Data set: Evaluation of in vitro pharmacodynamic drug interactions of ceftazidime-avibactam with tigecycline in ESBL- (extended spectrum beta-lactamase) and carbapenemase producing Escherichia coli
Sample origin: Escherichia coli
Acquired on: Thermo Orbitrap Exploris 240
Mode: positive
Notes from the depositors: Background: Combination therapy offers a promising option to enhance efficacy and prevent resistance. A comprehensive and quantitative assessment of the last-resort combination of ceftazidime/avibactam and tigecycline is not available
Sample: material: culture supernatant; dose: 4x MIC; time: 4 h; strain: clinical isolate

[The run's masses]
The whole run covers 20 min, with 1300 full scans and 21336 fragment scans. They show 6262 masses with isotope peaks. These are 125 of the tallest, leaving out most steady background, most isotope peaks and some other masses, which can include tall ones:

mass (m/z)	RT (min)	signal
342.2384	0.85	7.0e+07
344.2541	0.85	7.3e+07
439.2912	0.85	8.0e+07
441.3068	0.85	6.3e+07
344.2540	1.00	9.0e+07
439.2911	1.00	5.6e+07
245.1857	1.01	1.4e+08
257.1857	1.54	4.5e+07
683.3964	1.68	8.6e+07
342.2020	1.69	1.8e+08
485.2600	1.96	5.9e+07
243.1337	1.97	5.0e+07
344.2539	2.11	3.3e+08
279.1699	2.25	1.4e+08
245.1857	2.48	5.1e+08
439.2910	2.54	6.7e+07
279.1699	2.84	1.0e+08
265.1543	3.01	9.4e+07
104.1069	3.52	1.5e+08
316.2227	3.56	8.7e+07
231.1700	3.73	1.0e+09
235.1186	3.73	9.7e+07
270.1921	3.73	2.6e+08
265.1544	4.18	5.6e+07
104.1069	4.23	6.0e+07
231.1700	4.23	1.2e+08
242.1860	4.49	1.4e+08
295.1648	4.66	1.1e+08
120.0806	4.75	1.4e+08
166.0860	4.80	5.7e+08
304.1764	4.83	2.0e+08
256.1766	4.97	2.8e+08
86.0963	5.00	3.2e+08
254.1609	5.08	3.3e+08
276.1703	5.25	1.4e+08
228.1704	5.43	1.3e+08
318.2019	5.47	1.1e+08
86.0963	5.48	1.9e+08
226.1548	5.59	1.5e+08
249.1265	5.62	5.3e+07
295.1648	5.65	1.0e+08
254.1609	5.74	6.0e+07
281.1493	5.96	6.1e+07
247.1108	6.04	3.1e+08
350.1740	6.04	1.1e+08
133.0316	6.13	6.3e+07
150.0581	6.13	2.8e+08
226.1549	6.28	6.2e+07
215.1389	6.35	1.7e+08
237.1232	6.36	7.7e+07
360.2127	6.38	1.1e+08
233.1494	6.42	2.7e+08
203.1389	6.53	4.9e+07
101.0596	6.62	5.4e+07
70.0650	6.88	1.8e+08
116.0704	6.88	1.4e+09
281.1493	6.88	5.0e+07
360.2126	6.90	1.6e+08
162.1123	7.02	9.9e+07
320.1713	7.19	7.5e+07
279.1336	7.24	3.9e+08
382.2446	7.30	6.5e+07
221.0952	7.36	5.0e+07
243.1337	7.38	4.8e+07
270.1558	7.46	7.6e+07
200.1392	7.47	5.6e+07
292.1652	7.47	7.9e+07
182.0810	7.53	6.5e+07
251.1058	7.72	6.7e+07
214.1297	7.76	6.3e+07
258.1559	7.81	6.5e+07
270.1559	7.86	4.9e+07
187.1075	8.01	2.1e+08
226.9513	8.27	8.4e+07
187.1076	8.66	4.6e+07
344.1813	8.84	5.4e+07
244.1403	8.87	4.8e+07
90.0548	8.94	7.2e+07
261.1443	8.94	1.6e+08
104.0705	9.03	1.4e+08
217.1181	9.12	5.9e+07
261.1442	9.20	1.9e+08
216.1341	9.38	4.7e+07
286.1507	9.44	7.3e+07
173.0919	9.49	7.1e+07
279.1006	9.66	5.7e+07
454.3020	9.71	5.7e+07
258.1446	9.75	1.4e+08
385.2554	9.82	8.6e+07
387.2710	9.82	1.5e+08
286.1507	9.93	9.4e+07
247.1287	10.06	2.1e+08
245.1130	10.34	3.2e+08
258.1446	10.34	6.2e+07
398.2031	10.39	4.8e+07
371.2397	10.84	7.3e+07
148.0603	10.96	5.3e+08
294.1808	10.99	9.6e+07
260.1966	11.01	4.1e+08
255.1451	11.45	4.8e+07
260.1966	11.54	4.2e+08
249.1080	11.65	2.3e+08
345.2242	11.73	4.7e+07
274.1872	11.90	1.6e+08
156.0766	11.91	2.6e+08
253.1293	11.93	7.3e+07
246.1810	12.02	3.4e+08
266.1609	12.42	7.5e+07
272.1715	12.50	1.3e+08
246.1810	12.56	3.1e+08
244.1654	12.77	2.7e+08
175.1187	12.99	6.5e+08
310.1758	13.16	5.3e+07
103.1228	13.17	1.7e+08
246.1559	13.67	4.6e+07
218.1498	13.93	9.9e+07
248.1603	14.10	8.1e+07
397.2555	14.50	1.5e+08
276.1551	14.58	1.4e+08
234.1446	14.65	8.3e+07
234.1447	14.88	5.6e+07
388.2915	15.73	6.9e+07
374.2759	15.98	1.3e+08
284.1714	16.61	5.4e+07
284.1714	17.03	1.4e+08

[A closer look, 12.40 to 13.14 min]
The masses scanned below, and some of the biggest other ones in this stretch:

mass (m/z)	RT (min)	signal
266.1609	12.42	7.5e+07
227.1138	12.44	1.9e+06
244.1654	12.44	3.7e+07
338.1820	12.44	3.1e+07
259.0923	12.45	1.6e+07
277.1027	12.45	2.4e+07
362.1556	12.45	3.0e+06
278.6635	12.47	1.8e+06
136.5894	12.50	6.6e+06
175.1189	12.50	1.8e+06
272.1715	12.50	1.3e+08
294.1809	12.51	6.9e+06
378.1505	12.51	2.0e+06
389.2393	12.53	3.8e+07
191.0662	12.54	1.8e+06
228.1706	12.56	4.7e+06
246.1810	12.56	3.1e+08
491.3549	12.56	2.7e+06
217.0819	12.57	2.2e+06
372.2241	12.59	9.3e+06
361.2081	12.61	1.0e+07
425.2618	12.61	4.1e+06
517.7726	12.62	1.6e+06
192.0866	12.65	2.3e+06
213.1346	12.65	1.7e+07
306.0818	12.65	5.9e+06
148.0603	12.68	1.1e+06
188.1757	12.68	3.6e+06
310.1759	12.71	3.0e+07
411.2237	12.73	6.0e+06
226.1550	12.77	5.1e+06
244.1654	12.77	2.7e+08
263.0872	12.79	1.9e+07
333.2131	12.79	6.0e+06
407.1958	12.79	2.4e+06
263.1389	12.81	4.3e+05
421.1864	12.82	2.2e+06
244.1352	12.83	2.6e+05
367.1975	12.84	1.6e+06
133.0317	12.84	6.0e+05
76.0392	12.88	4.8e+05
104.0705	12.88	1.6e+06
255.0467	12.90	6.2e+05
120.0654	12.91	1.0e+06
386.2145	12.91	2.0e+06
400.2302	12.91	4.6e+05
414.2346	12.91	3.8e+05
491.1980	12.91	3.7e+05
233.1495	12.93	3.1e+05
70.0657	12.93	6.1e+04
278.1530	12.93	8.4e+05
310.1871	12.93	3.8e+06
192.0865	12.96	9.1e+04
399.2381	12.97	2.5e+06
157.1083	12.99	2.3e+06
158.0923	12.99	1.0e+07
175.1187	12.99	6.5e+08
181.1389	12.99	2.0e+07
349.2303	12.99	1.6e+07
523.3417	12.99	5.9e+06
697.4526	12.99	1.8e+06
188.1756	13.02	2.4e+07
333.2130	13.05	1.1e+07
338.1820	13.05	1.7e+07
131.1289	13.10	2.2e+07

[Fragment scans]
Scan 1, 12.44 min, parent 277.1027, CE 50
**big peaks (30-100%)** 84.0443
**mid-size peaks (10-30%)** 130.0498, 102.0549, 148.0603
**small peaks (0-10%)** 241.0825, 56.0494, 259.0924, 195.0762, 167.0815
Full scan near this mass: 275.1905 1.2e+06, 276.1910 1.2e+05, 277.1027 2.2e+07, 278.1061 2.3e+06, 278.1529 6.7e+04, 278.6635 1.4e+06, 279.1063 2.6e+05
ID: Likely formula C10H16N2O7 ([M+H]+, ion C10H17N2O7+).
Chance of each structure for C10H16N2O7 [M+H]+:
0.19 Glu-glu, NC(CCC(=O)O)C(=O)NC(CCC(=O)O)C(=O)O
0.04 .gamma.-Glutamyl-L-glutamic Acid, NC(CCC(=O)NC(CCC(=O)O)C(=O)O)C(=O)O
0.77 other
Peaks:
241.0825 = C10H13N2O5+ loss of 2 H2O
148.0603 = C5H10NO4+ loss of C5H7NO3
130.0498 = C5H8NO3+ loss of C5H9NO4
102.0549 = C4H8NO2+ loss of C6H9NO5
84.0443 = C4H6NO+ loss of C6H11NO6
56.0494 = C3H6N+

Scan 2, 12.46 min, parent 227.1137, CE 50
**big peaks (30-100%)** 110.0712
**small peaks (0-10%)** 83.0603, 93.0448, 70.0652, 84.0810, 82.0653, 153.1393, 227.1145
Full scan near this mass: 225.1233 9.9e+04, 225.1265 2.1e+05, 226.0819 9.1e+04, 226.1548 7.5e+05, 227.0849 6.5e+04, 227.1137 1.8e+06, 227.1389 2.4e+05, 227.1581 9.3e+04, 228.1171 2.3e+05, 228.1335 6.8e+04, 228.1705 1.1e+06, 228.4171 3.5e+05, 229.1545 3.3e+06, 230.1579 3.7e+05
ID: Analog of Histidinyl-Isoleucine (CCC(C)C(NC(=O)C(N)Cc1c[nH]cn1)C(=O)O); mass difference -42.0470, -C3H6. Likely C9H14N4O3, observed as [M+H]+. The formula is firmer than the structure.
Peaks:
227.1145 = C9H15N4O3+ precursor
110.0712 = C5H8N3+ loss of C4H7NO3
93.0448 = C5H5N2+ loss of C4H10N2O3
84.0810 = C5H10N+ loss of C4H5N3O3
83.0603 = C4H7N2+ loss of C5H8N2O3
70.0652 = C4H8N+ loss of C5H7N3O3

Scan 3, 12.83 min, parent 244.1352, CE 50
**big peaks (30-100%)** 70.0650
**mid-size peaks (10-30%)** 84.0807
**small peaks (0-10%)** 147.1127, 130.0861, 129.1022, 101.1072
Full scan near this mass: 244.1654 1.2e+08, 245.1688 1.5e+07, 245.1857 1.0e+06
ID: Fragments with one fitting formula: 130.0861 C6H12NO2+, 84.0807 C5H10N+, 70.0650 C4H8N+. Commonly read as 84.0807 (lysine or pipecolate immonium), 70.0650 (proline immonium), though other structures fit. The spectrum may be mixed.

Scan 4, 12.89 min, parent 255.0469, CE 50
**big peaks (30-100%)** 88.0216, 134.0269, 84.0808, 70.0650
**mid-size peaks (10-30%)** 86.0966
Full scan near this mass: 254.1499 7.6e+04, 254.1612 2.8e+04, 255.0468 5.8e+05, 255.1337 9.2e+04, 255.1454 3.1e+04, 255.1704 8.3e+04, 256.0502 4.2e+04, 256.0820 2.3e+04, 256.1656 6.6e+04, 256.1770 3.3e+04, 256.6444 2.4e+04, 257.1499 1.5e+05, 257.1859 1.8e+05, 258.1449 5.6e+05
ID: Likely formula C7H14N2O4S2 ([M+H]+, ion C7H15N2O4S2+). Class: Carboxylic acids and derivatives.
Chance of each structure for C7H14N2O4S2 [M+H]+:
0.45 Djenkolic Acid, NC(CSCSCC(N)C(=O)O)C(=O)O
0.07 NC(CCSSCC(N)C(=O)O)C(=O)O
0.48 other
Peaks:
134.0269 = C4H8NO2S+ loss of C3H7NO2S
88.0216 = C3H6NS+ loss of C4H9NO4S
86.0966 = C5H12N+ loss of C2H3NO4S2
84.0808 = C5H10N+ loss of C2H5NO4S2
70.0650 = C4H8N+ loss of C3H7NO4S2

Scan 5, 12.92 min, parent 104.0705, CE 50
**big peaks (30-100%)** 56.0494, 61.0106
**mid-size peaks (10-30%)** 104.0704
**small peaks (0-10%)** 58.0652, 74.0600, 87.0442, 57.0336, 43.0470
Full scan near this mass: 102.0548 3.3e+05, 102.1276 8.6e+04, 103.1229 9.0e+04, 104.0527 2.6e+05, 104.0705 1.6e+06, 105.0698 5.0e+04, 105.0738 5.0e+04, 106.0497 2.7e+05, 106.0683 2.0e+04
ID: Likely formula C4H9NO2 ([M+H]+, ion C4H10NO2+).
Chance of each structure for C4H9NO2 [M+H]+:
0.11 (3-aminooxetan-3-yl)methanol, NC1(CO)COC1
0.89 other
Peaks:
104.0704 = C4H10NO2+ precursor
87.0442 = C4H7O2+ loss of NH3
74.0600 = C3H8NO+ loss of CH2O
58.0652 = C3H8N+ loss of CH2O2
57.0336 = C3H5O+ loss of CH5NO
56.0494 = C3H6N+ loss of CH4O2

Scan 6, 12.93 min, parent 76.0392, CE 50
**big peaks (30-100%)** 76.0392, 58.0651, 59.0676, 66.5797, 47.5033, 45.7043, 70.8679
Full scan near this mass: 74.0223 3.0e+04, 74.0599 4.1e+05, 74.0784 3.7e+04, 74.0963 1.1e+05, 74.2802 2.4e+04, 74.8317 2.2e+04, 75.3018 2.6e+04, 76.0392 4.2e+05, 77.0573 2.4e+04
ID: Best ion formula, uncertain: C2H6NO2+. Much of the strong signal is not assigned to this ion.

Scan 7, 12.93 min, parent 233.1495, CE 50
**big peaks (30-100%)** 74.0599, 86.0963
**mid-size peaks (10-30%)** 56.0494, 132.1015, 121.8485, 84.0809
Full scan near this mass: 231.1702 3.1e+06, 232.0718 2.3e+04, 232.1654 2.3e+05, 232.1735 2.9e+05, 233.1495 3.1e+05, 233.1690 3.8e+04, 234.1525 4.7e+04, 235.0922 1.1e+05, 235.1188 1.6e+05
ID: Likely formula C10H20N2O4 ([M+H]+, ion C10H21N2O4+).
Peaks:
132.1015 = C6H14NO2+ loss of C4H7NO2
86.0963 = C5H12N+ loss of C5H9NO4
84.0809 = C5H10N+ loss of C5H11NO4
74.0599 = C3H8NO+ loss of C7H13NO3
56.0494 = C3H6N+ loss of C7H15NO4

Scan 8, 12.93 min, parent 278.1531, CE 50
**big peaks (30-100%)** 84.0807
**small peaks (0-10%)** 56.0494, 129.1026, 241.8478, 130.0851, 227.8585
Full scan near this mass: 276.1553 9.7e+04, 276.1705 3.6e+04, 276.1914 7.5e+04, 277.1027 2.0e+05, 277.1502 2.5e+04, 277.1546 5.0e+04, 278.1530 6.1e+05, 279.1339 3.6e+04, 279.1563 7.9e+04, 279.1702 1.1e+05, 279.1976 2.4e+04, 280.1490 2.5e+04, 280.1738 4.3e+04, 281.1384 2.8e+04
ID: Tentatively Lys-Met, CSCCC(NC(=O)C(N)CCCCN)C(=O)O or a related isomer (C11H23N3O3S, [M+H]+).
Chance of each structure for C11H23N3O3S [M+H]+:
0.34 Lys-Met, CSCCC(NC(=O)C(N)CCCCN)C(=O)O
0.05 methionyllysine, CSCCC(N)C(=O)NC(CCCCN)C(=O)O
0.61 other
Peaks:
84.0807 = C5H10N+ loss of C6H14N2O3S
56.0494 = C3H6N+

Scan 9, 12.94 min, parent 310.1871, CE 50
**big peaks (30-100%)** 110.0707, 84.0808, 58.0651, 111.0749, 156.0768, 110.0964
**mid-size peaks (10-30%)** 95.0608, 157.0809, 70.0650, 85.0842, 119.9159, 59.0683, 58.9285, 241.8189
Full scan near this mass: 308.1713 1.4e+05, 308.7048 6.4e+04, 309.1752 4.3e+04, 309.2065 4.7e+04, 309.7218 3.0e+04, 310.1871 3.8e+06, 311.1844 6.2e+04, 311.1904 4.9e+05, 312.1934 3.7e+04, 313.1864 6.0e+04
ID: Fragments with one fitting formula: 156.0768 C6H10N3O2+, 110.0964 C7H12N+, 84.0808 C5H10N+, 70.0650 C4H8N+, 58.0651 C3H8N+. Commonly read as 84.0808 (lysine or pipecolate immonium), 70.0650 (proline immonium), though other structures fit.

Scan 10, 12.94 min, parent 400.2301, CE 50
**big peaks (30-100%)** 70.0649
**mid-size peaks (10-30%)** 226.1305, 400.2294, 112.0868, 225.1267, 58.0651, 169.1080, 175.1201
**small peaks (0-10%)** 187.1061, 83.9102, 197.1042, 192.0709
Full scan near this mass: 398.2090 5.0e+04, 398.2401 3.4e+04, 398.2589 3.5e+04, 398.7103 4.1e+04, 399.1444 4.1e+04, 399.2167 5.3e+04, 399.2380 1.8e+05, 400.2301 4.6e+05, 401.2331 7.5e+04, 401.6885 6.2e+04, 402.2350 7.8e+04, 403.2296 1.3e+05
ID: Likely formula C16H29N7O5 ([M+H]+, ion C16H30N7O5+). Class: Polypeptides. This scan alone may not settle the call.
Peaks:
400.2294 = C16H30N7O5+ precursor
226.1305 = C9H16N5O2+ loss of C7H14N2O3
225.1267 = C14H15N3+•
169.1080 = C7H13N4O+
112.0868 = C5H10N3+
70.0649 = C4H8N+
58.0651 = C3H8N+

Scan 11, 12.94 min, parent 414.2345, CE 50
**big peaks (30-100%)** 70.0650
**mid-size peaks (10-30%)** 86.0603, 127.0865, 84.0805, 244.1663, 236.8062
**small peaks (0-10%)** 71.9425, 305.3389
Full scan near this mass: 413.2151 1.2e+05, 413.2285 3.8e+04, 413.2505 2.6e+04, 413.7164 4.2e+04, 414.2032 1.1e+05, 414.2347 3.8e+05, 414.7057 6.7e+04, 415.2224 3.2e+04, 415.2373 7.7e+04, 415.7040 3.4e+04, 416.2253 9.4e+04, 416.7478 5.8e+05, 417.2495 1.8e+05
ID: Tentatively NCCCCC(NC(=O)C1CCCN1C(=O)CNC(=O)C1CC(O)CN1)C(=O)O or a related isomer (C18H31N5O6, [M+H]+). Class: Polypeptides.
Peaks:
244.1663 = C11H22N3O3+ loss of C7H10N2O3
127.0865 = C6H11N2O+
86.0603 = C4H8NO+
84.0805 = C5H10N+
70.0650 = C4H8N+

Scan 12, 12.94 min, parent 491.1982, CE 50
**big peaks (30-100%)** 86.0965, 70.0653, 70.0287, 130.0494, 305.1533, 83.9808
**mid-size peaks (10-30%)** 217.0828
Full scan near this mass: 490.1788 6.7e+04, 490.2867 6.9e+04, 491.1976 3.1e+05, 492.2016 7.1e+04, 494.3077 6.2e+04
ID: Likely formula C19H30N4O11 ([M+H]+, ion C19H31N4O11+). Class: Polypeptides. This scan alone may not settle the call.
Chance of each structure for C19H30N4O11 [M+H]+:
0.12 CC(C)CC(N)C(=O)NC(CC(=O)O)C(=O)NC(CC(=O)O)C(=O)NC(CCC(=O)O)C(=O)O (in silico)
0.04 Asp-Leu-Glu-Asp, CC(C)CC(NC(=O)C(N)CC(=O)O)C(=O)NC(CCC(=O)O)C(=O)NC(CC(=O)O)C(=O)O
0.84 other
Peaks:
130.0494 = C5H8NO3+
86.0965 = C5H12N+
70.0653 = C4H8N+
70.0287 = C3H4NO+

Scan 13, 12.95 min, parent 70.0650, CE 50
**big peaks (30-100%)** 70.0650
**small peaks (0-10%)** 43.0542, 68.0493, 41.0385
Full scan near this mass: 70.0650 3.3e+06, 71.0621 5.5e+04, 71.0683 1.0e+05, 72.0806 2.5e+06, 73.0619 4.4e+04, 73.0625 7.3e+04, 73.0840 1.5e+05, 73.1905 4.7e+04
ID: Appears at about the same time as scan 12, which has this ion among its fragments, so it may be a piece formed before the scan. Without that clue: Ion formula C4H8N+; adduct and structure open.
Peaks:
70.0650 = C4H8N+ precursor
43.0542 = C3H7+ loss of HCN
41.0385 = C3H5+ loss of CH3N

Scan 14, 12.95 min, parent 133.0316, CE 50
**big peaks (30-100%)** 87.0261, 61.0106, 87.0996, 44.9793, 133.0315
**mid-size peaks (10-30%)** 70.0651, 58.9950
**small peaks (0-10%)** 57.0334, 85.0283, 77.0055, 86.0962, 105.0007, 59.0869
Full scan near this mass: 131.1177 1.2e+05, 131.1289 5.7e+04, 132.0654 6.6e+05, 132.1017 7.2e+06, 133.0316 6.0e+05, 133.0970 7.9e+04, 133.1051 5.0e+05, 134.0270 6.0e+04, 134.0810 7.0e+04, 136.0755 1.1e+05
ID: Neutral losses: CH2O2 to 87.0261. Fragments with one fitting formula: 85.0283 C4H5O2+, 57.0334 C3H5O+.

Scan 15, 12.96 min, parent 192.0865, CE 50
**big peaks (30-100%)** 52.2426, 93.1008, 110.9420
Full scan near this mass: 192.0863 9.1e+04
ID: Ion formula C7H14NO5+; adduct and structure open. This scan alone may not settle the call. Much of the strong signal is not assigned to this ion.

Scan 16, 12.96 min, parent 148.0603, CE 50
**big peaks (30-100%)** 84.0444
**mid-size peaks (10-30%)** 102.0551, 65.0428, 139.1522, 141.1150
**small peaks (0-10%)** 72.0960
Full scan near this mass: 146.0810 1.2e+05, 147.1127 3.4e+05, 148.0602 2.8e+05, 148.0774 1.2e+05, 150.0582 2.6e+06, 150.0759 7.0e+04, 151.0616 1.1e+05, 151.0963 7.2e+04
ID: [M+H]+ of C5H9NO4; best candidate, uncertain: glutamic acid, NC(CCC(=O)O)C(=O)O.
Chance of each structure for C5H9NO4 [M+H]+:
0.61 glutamic acid, NC(CCC(=O)O)C(=O)O
0.06 4-Hydroxyglutamate semialdehyde, NC(CC(O)C=O)C(=O)O
0.33 other
Peaks:
102.0551 = C4H8NO2+ loss of CH2O2
84.0444 = C4H6NO+ loss of CH2O2 + H2O

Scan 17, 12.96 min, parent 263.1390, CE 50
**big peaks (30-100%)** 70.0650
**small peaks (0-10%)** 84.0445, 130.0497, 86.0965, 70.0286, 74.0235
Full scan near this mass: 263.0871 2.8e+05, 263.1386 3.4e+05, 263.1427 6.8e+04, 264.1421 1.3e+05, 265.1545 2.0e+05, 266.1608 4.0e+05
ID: Fragments with one fitting formula: 130.0497 C5H8NO3+, 86.0965 C5H12N+, 84.0445 C4H6NO+, 70.0650 C4H8N+. Commonly read as 70.0650 (proline immonium), though other structures fit. The spectrum may be mixed.

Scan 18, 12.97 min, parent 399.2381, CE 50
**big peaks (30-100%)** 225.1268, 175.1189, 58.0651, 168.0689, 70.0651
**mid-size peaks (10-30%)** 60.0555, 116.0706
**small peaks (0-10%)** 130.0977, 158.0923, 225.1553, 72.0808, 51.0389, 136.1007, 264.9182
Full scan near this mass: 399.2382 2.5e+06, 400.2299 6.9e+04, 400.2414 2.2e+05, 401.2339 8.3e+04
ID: Fragments with one fitting formula: 158.0923 C6H12N3O2+, 130.0977 C5H12N3O+, 116.0706 C5H10NO2+, 70.0651 C4H8N+, 58.0651 C3H8N+. Commonly read as 70.0651 (proline immonium), though other structures fit.

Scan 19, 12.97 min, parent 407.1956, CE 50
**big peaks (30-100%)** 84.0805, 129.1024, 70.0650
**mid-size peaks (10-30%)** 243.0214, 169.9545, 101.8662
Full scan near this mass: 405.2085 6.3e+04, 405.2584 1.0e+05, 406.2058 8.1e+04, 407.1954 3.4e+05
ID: Tentatively Lys-Glu-Met, CSCCC(NC(=O)C(CCC(=O)O)NC(=O)C(N)CCCCN)C(=O)O or a related isomer (C16H30N4O6S, [M+H]+). This scan alone may not settle the call.
Peaks:
129.1024 = C6H13N2O+
84.0805 = C5H10N+
70.0650 = C4H8N+

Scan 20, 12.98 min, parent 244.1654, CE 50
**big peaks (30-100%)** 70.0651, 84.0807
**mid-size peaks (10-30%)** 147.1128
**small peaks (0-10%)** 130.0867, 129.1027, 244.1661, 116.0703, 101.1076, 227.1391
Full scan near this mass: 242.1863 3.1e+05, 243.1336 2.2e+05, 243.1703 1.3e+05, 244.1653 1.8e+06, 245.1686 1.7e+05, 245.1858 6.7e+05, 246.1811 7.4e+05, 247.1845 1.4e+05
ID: Tentatively Lysylproline, NCCCCC(N)C(=O)N1CCCC1C(=O)O or a related isomer (C11H21N3O3, [M+H]+). Class: Carboxylic acids and derivatives.
Chance of each structure for C11H21N3O3 [M+H]+:
0.17 Lysylproline, NCCCCC(N)C(=O)N1CCCC1C(=O)O
0.14 prolyllysine, NCCCCC(NC(=O)C1CCCN1)C(=O)O
0.69 other
Peaks:
244.1661 = C11H22N3O3+ precursor
147.1128 = C6H15N2O2+ loss of C5H7NO
130.0867 = C6H12NO2+ loss of C5H10N2O
129.1027 = C6H13N2O+ loss of C5H9NO2
84.0807 = C5H10N+ loss of C6H12N2O3
70.0651 = C4H8N+ loss of C7H14N2O3

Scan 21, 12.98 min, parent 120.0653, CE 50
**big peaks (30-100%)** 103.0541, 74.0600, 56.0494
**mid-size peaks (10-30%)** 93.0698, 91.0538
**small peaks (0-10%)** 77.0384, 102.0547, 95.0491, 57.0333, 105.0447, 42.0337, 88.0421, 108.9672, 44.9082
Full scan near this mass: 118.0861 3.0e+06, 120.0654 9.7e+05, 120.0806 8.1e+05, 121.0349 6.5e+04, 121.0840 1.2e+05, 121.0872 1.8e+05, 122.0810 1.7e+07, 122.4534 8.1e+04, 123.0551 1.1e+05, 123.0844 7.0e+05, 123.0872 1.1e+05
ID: Ion formula C4H10NO3+; adduct and structure open.

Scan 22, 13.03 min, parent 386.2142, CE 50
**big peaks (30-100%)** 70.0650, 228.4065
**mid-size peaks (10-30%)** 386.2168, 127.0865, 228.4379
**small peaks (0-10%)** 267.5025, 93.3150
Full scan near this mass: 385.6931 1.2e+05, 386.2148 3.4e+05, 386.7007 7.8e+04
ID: Likely formula C15H27N7O5 ([M+H]+, ion C15H28N7O5+). This scan alone may not settle the call.
Chance of each structure for C15H27N7O5 [M+H]+:
0.11 NCC(=O)NCC(=O)N1CCCC1C(=O)NC(CCCN=C(N)N)C(=O)O
0.89 other
Peaks:
386.2168 = C15H28N7O5+ precursor
127.0865 = C6H11N2O+
70.0650 = C4H8N+

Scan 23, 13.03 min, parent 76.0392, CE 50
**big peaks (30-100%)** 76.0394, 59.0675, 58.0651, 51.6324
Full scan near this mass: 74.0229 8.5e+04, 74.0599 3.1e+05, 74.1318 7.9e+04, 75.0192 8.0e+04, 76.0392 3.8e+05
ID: Best ion formula, uncertain: C2H6NO2+.

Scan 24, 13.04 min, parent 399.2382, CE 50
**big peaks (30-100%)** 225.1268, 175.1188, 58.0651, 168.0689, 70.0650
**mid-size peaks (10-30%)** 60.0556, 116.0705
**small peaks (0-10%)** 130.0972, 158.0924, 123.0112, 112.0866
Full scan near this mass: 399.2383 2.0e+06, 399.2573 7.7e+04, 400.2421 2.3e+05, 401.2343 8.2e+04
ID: Fragments with one fitting formula: 158.0924 C6H12N3O2+, 130.0972 C5H12N3O+, 116.0705 C5H10NO2+, 70.0650 C4H8N+, 58.0651 C3H8N+. Commonly read as 70.0650 (proline immonium), though other structures fit. Ranked ion formulas (unconfirmed): C22H31N4O3+, score 0.08.

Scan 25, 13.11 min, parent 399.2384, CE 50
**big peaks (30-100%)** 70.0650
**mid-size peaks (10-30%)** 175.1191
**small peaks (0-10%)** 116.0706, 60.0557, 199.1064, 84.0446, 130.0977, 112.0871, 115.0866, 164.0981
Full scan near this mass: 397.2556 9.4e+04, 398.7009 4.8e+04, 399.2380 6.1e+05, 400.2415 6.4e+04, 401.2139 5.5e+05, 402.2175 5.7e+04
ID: Ranked ion formulas (unconfirmed): C22H31N4O3+, score 0.51. If right, neutral C22H30N4O3, [M+H]+. Under C22H31N4O3+: fragments: 175.1191 C6H15N4O2+, 130.0977 C5H12N3O+, 116.0706 C5H10NO2+, 112.0871 C5H10N3+, 84.0446 C4H6NO+, 70.0650 C4H8N+.

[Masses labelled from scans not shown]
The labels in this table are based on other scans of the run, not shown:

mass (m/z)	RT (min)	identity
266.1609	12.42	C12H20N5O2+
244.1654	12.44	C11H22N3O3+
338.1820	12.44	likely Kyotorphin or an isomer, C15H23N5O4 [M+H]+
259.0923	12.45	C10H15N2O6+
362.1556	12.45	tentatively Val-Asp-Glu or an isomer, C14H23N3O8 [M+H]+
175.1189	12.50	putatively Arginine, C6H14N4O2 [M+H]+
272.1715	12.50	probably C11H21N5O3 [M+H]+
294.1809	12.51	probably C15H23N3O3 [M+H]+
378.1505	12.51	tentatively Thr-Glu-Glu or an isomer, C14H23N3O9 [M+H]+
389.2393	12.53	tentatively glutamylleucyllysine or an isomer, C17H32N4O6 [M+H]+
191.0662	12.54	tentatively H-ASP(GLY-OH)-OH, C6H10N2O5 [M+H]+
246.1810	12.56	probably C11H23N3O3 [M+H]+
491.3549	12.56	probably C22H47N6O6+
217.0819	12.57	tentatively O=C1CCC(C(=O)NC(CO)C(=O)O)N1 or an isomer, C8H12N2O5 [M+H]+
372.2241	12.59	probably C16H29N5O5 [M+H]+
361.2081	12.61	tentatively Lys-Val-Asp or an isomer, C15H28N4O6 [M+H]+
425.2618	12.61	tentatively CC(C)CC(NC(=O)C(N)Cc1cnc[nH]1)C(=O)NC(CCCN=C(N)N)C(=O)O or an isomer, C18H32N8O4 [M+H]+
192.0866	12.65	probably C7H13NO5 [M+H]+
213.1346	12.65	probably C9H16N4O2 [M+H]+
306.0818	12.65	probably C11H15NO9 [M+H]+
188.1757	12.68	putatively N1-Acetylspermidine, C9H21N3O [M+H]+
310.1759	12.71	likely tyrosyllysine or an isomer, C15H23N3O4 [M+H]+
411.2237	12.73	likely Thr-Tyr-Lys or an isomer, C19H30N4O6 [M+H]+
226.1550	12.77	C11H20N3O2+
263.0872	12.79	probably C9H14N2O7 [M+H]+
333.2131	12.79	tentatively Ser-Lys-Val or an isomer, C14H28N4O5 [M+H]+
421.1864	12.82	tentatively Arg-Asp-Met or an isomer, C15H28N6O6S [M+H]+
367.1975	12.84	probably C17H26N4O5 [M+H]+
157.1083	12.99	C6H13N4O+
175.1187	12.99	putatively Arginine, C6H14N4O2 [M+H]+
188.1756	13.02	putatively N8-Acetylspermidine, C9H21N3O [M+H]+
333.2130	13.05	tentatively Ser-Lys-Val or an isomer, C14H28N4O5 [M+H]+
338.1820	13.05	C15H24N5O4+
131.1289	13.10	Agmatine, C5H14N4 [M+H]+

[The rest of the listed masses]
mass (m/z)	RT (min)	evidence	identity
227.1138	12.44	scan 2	probably C9H14N4O3 [M+H]+
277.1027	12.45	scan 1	probably C10H16N2O7 [M+H]+
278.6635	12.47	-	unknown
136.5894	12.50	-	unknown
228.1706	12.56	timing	probably [M+H-H2O]+ of the molecule that gives 246.1810 (C11H23N3O3)
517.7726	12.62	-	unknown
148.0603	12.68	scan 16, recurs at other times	tentatively glutamic acid, C5H9NO4 [M+H]+ (perhaps background, or a peak's tail)
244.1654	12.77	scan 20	tentatively Lysylproline or an isomer, C11H21N3O3 [M+H]+
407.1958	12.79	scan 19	tentatively Lys-Glu-Met or an isomer, C16H30N4O6S [M+H]+
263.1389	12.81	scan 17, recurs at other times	unknown (perhaps background, or a peak's tail)
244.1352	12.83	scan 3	unknown
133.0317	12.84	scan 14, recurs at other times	unknown (perhaps background, or a peak's tail)
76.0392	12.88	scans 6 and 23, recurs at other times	tentatively C2H6NO2+ (the spectrum may be mixed) (perhaps background, or a peak's tail)
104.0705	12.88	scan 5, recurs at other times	probably C4H9NO2 [M+H]+ (perhaps background, or a peak's tail)
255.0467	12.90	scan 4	probably C7H14N2O4S2 [M+H]+
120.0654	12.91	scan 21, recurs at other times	probably C4H10NO3+ (perhaps background, or a peak's tail)
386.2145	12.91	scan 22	probably C15H27N7O5 [M+H]+
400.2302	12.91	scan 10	probably C16H29N7O5 [M+H]+
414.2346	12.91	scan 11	tentatively NCCCCC(NC(=O)C1CCCN1C(=O)CNC(=O)C1CC(O)CN1)C(=O)O or an isomer, C18H31N5O6 [M+H]+
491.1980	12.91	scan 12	probably C19H30N4O11 [M+H]+
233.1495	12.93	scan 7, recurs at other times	probably C10H20N2O4 [M+H]+ (perhaps background, or a peak's tail)
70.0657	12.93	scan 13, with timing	C4H8N+, probably an in-source fragment of the molecule that gives 386.2145 (C15H27N7O5)
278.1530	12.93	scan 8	tentatively Lys-Met or an isomer, C11H23N3O3S [M+H]+
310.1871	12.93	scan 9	unknown
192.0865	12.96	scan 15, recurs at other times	probably C7H14NO5+ (the spectrum may be mixed) (perhaps background, or a peak's tail)
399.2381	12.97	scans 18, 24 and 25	unknown
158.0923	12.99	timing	probably [M+H-NH3]+ of the molecule that gives 175.1187 (putatively Arginine)
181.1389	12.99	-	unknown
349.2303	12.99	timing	probably [2M+H]+ of the molecule that gives 175.1187 (putatively Arginine)
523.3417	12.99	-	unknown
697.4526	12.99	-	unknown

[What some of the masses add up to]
- At 12.56 min, 2 masses probably come from one molecule, C11H23N3O3: 246.1810 [M+H]+ and 228.1706 [M+H-H2O]+.
- At 12.91 min, 2 masses probably come from one molecule, C15H27N7O5: 386.2145 [M+H]+ and 70.0657 fragment.
- At 12.99 min, 3 masses probably come from one molecule, putatively Arginine (C6H14N4O2): 175.1187 [M+H]+, 349.2303 [2M+H]+ and 158.0923 [M+H-NH3]+.